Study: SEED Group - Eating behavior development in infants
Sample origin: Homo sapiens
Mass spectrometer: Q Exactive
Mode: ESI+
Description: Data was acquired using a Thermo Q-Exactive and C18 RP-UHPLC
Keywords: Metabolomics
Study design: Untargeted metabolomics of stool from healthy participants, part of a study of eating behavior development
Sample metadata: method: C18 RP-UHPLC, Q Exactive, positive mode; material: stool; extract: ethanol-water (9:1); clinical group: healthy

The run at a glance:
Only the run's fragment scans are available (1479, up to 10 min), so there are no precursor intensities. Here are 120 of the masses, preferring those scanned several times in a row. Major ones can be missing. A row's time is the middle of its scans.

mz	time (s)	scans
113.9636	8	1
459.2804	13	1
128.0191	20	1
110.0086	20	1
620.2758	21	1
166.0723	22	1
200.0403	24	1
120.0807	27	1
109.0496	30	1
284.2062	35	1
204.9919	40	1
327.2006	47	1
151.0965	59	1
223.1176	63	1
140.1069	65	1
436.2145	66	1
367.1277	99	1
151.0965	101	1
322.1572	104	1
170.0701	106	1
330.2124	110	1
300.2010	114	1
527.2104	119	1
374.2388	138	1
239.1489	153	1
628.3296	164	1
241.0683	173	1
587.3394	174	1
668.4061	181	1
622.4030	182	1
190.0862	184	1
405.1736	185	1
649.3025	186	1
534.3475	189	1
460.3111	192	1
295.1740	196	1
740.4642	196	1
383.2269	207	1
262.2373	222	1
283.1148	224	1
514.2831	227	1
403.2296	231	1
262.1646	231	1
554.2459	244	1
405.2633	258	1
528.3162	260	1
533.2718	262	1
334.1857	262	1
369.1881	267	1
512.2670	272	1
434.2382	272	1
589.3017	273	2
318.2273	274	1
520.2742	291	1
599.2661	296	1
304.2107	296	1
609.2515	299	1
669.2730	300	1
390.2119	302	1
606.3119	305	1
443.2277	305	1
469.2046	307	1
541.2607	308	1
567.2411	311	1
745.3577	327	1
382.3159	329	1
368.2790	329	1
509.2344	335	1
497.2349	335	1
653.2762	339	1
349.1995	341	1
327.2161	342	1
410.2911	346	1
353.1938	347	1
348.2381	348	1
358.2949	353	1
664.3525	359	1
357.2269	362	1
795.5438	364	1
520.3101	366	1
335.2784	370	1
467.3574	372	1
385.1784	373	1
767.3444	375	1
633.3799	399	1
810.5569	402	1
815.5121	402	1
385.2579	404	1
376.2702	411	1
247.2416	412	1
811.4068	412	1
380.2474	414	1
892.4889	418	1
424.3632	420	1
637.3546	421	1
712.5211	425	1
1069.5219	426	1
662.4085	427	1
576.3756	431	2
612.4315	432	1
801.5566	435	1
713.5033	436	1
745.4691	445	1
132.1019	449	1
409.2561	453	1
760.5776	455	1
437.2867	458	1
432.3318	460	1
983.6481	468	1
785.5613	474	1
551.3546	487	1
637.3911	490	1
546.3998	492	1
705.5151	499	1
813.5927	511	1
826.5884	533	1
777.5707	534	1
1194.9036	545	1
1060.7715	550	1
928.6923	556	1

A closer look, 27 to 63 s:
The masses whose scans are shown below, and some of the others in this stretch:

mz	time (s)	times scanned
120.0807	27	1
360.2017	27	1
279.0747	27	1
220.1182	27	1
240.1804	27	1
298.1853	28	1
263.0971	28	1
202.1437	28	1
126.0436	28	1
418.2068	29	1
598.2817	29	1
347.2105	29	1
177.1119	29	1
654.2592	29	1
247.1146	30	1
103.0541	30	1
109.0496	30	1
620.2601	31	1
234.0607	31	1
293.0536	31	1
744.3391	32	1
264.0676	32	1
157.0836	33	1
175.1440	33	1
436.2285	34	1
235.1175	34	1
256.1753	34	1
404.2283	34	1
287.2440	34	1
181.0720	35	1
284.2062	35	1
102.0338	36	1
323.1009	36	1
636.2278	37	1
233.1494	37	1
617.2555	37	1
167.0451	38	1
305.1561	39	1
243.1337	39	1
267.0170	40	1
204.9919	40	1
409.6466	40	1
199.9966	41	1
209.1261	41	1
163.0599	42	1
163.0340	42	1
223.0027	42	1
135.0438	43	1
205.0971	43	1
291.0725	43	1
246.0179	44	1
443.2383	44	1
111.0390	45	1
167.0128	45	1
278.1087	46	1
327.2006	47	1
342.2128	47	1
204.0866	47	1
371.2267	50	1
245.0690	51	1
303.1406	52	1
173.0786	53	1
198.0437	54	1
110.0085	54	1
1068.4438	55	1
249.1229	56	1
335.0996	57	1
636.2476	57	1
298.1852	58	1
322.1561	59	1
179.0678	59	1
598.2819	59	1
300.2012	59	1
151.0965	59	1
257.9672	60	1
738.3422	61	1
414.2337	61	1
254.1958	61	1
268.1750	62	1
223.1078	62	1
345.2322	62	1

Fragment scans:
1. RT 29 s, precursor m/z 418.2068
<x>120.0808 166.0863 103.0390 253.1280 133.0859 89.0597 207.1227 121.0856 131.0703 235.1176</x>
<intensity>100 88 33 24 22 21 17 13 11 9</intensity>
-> Ranked ion formulas (unconfirmed): C19H32NO9+, score 0.88. If right, neutral C19H28O9, [M+NH4]+. If C19H32NO9+: fragments: 253.1280 C10H21O7+, 235.1176 C10H19O6+, 207.1227 C9H19O5+, 166.0863 C9H12NO2+, 131.0703 C6H11O3+, 103.0390 C4H7O3+, 89.0597 C4H9O2+.

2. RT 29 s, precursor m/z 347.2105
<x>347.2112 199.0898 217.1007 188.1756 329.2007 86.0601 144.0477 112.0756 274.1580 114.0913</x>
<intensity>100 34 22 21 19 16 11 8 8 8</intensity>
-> Losses from the precursor: H2O to 329.2007. Ranked ion formulas (unconfirmed): C15H31N4O3S+, score 0.83. If right, neutral C15H30N4O3S, [M+H]+. If C15H31N4O3S+: assigned product ions: 329.2007 C15H29N4O2S+, 274.1580 C12H24N3O2S+, 217.1007 C9H17N2O2S+, 199.0898 C9H15N2OS+, 188.1756 C9H22N3O+, 144.0477 C6H10NOS+, 114.0913 C6H12NO+, 112.0756 C6H10NO+, 86.0601 C4H8NO+.

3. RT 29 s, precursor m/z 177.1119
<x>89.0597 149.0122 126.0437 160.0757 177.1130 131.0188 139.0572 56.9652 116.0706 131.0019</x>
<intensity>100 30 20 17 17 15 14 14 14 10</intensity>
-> Ion formula C8H17O4+; adduct and structure open. Some main peaks are unassigned, so the spectrum may be mixed.

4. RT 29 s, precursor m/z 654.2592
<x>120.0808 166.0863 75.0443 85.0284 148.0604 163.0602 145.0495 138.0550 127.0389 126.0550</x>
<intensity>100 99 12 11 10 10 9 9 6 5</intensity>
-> Ranked ion formulas (unconfirmed): C27H44NO17+, score 0.90. If right, neutral C27H40O17, [M+NH4]+. If C27H44NO17+: peaks explained: 166.0863 C9H12NO2+, 163.0602 C6H11O5+, 145.0495 C6H9O4+, 127.0389 C6H7O3+, 85.0284 C4H5O2+, 75.0443 C3H7O2+.

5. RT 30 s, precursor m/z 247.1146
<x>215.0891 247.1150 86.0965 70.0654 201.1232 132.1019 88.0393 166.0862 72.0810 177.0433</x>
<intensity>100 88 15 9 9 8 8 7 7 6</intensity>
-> Losses from the precursor: CH4O to 215.0891. Small ions: 88.0393 C3H6NO2+, 86.0965 C5H12N+.

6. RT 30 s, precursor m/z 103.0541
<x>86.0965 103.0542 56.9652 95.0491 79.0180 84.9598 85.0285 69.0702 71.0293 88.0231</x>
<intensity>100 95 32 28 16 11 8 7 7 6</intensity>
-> No annotation.

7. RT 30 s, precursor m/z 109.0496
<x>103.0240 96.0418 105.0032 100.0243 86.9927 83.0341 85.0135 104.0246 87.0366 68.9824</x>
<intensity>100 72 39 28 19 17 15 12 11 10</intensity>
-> Reads as magnesium adduct ion (MgC5H9O+).

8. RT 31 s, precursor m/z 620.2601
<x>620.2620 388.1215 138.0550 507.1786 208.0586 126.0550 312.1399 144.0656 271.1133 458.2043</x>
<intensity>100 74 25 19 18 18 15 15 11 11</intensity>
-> Small ions: 144.0656 C6H10NO3+, 138.0550 C7H8NO2+, 126.0550 C6H8NO2+.

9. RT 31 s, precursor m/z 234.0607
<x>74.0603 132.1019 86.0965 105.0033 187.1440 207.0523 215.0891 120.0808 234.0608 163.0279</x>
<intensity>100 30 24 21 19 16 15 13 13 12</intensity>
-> Small ions: 74.0603 C3H8NO+. Ranked ion formulas (unconfirmed): C8H12NO7+, score 0.11.

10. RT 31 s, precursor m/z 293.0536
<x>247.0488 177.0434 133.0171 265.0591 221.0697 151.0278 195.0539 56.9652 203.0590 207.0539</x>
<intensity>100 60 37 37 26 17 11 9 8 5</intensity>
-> Reads as calcium adduct ion (CaC9H17O8+).

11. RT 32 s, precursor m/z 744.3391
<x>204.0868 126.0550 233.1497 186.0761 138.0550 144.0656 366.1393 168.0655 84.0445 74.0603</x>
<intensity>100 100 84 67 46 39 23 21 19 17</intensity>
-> Small ions: 168.0655 C8H10NO3+, 144.0656 C6H10NO3+, 138.0550 C7H8NO2+, 126.0550 C6H8NO2+, 84.0445 C4H6NO+, 74.0603 C3H8NO+. Possible markers: 84.0445 (glutamate or glutamine fragment). Ranked ion formulas (unconfirmed): C30H54N3O18+, score 0.22.

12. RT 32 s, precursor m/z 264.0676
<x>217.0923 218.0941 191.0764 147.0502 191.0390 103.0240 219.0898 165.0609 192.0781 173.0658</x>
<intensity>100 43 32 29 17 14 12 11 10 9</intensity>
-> Unknown.

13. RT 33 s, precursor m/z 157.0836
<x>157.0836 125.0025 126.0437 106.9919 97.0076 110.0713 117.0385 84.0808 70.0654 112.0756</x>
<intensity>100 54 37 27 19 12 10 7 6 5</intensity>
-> Small ions: 112.0756 C6H10NO+, 110.0713 C5H8N3+, 84.0808 C5H10N+. Possible markers: 110.0713 (histidine immonium).

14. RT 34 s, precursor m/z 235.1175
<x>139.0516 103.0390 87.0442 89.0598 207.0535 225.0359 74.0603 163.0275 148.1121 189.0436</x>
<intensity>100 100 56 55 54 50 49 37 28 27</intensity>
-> Losses from the precursor: C6H10O4 to 89.0598. Small ions: 103.0390 C4H7O3+, 89.0598 C4H9O2+, 87.0442 C4H7O2+, 74.0603 C3H8NO+. Possible markers: 89.0598 (polyethylene glycol unit).

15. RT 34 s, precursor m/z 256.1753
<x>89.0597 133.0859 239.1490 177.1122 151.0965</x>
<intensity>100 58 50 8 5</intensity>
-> Likely pentaethylene glycol, OCCOCCOCCOCCOCCO or a close isomer (C10H22O6, [M+NH4]+). Class: Organooxygen compounds.
Candidates for C10H22O6 [M+NH4]+, with the chance of each: pentaethylene glycol, OCCOCCOCCOCCOCCO: 0.46 | none of these: 0.54
Fragment ions: 239.1490: C10H23O6+ | 177.1122: C8H17O4+ | 151.0965: C6H15O4+ | 89.0597: C4H9O2+

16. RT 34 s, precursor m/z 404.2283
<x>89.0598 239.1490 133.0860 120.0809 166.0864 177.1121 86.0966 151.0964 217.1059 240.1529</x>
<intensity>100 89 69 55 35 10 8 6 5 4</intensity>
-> Ranked ion formulas (unconfirmed): C19H34NO8+, score 0.66. If C19H34NO8+: fragment formulas: 239.1490 C10H23O6+, 177.1121 C8H17O4+, 166.0864 C9H12NO2+, 151.0964 C6H15O4+, 89.0598 C4H9O2+.

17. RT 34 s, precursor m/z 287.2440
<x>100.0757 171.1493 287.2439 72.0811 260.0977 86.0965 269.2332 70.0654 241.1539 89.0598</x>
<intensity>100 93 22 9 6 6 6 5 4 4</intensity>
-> Likely N1,N12-Diacetylspermine, CC(=O)NCCCNCCCCNCCCNC(C)=O (C14H30N4O2, [M+H]+). Class: Carboximidic acids and derivatives.
Candidates for C14H30N4O2 [M+H]+, with the chance of each: N1,N12-Diacetylspermine, CC(=O)NCCCNCCCCNCCCNC(C)=O: 0.72 | none of these: 0.28
Fragment ions: 287.2439: C14H31N4O2+ precursor | 269.2332: C14H29N4O+ | 171.1493: C9H19N2O+ | 100.0757: C5H10NO+ | 86.0965: C5H12N+ | 72.0811: C4H10N+ | 70.0654: C4H8N+

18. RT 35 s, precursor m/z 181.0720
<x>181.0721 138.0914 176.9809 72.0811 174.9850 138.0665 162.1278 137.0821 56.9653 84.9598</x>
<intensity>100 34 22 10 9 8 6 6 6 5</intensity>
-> Ion C7H9N4O2+, likely [M+H]+ of C7H8N4O2; structure open.

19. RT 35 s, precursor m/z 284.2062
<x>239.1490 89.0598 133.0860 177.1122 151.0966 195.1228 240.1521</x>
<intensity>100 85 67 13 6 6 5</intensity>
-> [M+NH4]+ of C12H26O6; best candidate, uncertain: 3,6,9,12,15-Pentaoxaheptadecan-1-ol, CCOCCOCCOCCOCCOCCO. Class: Organooxygen compounds.
Candidates for C12H26O6 [M+NH4]+, with the chance of each: 3,6,9,12,15-Pentaoxaheptadecan-1-ol, CCOCCOCCOCCOCCOCCO: 0.55 | none of these: 0.45
Fragment ions: 239.1490: C10H23O6+ | 195.1228: C8H19O5+ | 151.0966: C6H15O4+ | 89.0598: C4H9O2+

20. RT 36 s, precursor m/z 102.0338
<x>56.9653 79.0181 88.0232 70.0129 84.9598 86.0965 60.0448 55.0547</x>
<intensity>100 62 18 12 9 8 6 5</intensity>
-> No annotation.

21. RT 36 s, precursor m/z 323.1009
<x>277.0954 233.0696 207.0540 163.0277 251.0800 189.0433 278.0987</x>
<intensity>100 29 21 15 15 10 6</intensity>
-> Likely metal adduct ion.

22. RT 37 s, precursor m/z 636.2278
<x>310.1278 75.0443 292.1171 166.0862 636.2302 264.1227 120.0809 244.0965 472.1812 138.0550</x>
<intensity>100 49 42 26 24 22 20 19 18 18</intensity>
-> Small ions: 138.0550 C7H8NO2+, 120.0809 C8H10N+, 75.0443 C3H7O2+. Possible markers: 120.0809 (phenylalanine immonium).

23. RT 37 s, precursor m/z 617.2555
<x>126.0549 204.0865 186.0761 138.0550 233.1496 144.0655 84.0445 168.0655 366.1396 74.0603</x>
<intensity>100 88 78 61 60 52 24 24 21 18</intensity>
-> Best ion formula, uncertain: C27H41N2O14+. Class: Organooxygen compounds.
Fragment ions: 366.1396: C14H24NO10+ | 233.1496: C10H21N2O4+ | 204.0865: C8H14NO5+ | 186.0761: C8H12NO4+ | 168.0655: C8H10NO3+ | 144.0655: C6H10NO3+ | 138.0550: C7H8NO2+ | 126.0549: C6H8NO2+ | 84.0445: C4H6NO+ | 74.0603: C3H8NO+

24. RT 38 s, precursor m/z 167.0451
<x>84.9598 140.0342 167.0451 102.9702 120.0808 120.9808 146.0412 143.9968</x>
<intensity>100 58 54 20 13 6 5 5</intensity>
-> Best ion formula, uncertain: C7H7N2O3+. The call may need more than this one scan. Some main peaks are unassigned, so the spectrum may be mixed.

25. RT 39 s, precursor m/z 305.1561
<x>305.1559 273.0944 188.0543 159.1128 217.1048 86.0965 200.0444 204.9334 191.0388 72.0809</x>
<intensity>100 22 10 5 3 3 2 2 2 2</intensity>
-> Small ions: 86.0965 C5H12N+, 72.0809 C4H10N+.

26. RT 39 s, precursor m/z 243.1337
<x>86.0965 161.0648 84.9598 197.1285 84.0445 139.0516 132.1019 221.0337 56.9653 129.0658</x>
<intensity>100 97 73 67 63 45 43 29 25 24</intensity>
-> Ion C11H19N2O4+, likely [M+H]+ of C11H18N2O4; structure open.
Fragment ions: 197.1285: C10H17N2O2+ | 132.1019: C6H14NO2+ | 129.0658: C5H9N2O2+ | 86.0965: C5H12N+ | 84.0445: C4H6NO+

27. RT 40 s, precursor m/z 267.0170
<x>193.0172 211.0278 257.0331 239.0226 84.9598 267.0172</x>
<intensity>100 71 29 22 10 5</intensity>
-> Likely metal adduct ion.

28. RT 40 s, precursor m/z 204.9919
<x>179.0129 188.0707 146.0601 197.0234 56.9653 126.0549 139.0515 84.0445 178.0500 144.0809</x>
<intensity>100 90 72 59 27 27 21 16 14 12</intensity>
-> No annotation.

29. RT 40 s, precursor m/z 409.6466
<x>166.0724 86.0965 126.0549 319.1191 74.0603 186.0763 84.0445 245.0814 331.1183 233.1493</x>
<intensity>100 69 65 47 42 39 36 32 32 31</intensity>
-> Small ions: 166.0724 C6H8N5O+, 126.0549 C6H8NO2+, 86.0965 C5H12N+, 84.0445 C4H6NO+, 74.0603 C3H8NO+. Possible markers: 86.0965 (leucine or isoleucine immonium), 84.0445 (glutamate or glutamine fragment).

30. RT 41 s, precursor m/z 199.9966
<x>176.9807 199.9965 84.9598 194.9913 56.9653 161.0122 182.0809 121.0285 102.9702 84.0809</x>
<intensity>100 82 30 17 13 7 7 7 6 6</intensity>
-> Likely inorganic or metal-containing ion.

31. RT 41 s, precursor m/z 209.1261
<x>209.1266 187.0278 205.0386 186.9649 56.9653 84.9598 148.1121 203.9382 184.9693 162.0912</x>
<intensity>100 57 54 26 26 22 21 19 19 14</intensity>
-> Ion formula C9H18N2NaO2+; adduct and structure open. This ion alone may not settle the call. Some main peaks are unassigned, so the spectrum may be mixed.

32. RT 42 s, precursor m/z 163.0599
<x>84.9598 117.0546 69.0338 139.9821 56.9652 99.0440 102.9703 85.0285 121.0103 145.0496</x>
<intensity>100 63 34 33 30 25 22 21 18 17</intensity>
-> Ion formula C6H11O5+; adduct and structure open. Some main peaks are unassigned, so the spectrum may be mixed.

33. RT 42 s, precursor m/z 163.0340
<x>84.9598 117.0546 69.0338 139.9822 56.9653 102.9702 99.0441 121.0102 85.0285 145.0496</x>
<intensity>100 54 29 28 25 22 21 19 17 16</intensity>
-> Small ions: 85.0285 C4H5O2+.

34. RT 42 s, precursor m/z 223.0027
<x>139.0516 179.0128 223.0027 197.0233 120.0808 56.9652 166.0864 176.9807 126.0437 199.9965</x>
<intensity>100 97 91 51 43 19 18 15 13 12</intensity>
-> Losses from the precursor: CO2 to 179.0128.

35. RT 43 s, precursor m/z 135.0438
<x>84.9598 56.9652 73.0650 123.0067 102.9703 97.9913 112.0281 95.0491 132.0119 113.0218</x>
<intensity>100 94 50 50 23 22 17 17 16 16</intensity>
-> Best ion formula, uncertain: C8H7O2+. A better scan would help confirm this. Some main peaks are unassigned, so the spectrum may be mixed.

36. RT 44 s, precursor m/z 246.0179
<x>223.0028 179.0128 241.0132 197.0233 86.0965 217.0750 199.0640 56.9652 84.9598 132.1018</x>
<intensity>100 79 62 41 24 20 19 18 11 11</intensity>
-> Likely metal adduct ion.

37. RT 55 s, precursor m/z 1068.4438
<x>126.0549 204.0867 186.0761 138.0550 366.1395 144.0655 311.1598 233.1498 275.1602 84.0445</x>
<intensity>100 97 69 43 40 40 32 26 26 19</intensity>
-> Small ions: 144.0655 C6H10NO3+, 138.0550 C7H8NO2+, 126.0549 C6H8NO2+, 84.0445 C4H6NO+. Possible markers: 84.0445 (glutamate or glutamine fragment).

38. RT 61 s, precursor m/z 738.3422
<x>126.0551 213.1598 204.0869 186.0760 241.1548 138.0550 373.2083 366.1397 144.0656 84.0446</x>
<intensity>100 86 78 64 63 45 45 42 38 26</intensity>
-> Small ions: 144.0656 C6H10NO3+, 138.0550 C7H8NO2+, 126.0551 C6H8NO2+, 84.0446 C4H6NO+. Possible markers: 84.0446 (glutamate or glutamine fragment).

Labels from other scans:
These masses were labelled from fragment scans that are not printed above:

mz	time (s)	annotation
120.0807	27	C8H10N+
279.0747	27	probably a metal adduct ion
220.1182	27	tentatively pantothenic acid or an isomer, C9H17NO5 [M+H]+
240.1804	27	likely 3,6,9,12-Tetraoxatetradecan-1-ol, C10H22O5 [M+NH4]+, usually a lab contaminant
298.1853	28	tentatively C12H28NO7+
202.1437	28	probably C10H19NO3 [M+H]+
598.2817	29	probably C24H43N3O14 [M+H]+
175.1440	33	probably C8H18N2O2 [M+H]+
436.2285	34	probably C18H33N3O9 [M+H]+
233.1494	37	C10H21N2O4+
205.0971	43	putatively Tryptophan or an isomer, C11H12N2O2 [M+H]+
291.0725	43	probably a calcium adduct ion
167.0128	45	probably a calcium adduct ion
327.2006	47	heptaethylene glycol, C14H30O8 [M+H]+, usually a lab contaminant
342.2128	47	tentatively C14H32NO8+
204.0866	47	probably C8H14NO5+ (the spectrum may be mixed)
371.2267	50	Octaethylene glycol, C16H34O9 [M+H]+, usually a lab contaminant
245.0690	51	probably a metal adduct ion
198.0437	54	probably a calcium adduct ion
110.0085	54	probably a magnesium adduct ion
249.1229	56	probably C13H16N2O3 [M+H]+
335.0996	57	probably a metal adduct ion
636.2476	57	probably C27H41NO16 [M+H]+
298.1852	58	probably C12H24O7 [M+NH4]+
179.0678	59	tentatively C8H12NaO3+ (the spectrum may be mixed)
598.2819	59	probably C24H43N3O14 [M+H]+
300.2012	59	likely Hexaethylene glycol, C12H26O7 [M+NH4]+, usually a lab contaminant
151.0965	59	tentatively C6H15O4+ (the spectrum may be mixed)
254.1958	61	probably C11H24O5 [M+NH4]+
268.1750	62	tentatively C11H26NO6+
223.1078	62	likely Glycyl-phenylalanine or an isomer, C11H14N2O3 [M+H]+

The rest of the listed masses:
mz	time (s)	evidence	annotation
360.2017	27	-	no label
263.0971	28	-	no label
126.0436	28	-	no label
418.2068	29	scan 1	no label
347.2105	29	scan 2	no label
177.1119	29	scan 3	probably C8H17O4+ (the spectrum may be mixed)
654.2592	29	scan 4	no label
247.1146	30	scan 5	no label
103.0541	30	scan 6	no label
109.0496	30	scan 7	probably a magnesium adduct ion
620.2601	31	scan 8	no label
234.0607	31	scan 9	no label
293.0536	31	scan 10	probably a calcium adduct ion
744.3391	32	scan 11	no label
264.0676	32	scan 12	no label
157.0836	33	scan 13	no label
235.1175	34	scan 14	no label
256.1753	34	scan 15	likely pentaethylene glycol or an isomer, C10H22O6 [M+NH4]+, usually a lab contaminant
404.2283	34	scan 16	no label
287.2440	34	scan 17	likely N1,N12-Diacetylspermine, C14H30N4O2 [M+H]+
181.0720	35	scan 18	probably C7H8N4O2 [M+H]+
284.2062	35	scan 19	tentatively 3,6,9,12,15-Pentaoxaheptadecan-1-ol, C12H26O6 [M+NH4]+, usually a lab contaminant
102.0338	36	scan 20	no label
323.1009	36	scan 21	probably a metal adduct ion
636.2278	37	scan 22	no label
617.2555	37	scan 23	tentatively C27H41N2O14+
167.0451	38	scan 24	tentatively C7H7N2O3+ (the spectrum may be mixed)
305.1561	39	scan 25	no label
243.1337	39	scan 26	probably C11H18N2O4 [M+H]+
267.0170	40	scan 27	probably a metal adduct ion
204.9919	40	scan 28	no label
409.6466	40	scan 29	no label
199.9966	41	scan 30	probably an inorganic or metal-containing ion
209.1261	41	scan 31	probably C9H18N2NaO2+ (the spectrum may be mixed)
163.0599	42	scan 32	probably C6H11O5+ (the spectrum may be mixed)
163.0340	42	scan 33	no label
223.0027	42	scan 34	no label
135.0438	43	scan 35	tentatively C8H7O2+ (the spectrum may be mixed)
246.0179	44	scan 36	probably a metal adduct ion
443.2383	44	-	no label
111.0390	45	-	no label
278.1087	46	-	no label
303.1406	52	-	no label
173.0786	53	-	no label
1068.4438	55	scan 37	no label
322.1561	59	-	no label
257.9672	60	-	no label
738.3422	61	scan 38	no label
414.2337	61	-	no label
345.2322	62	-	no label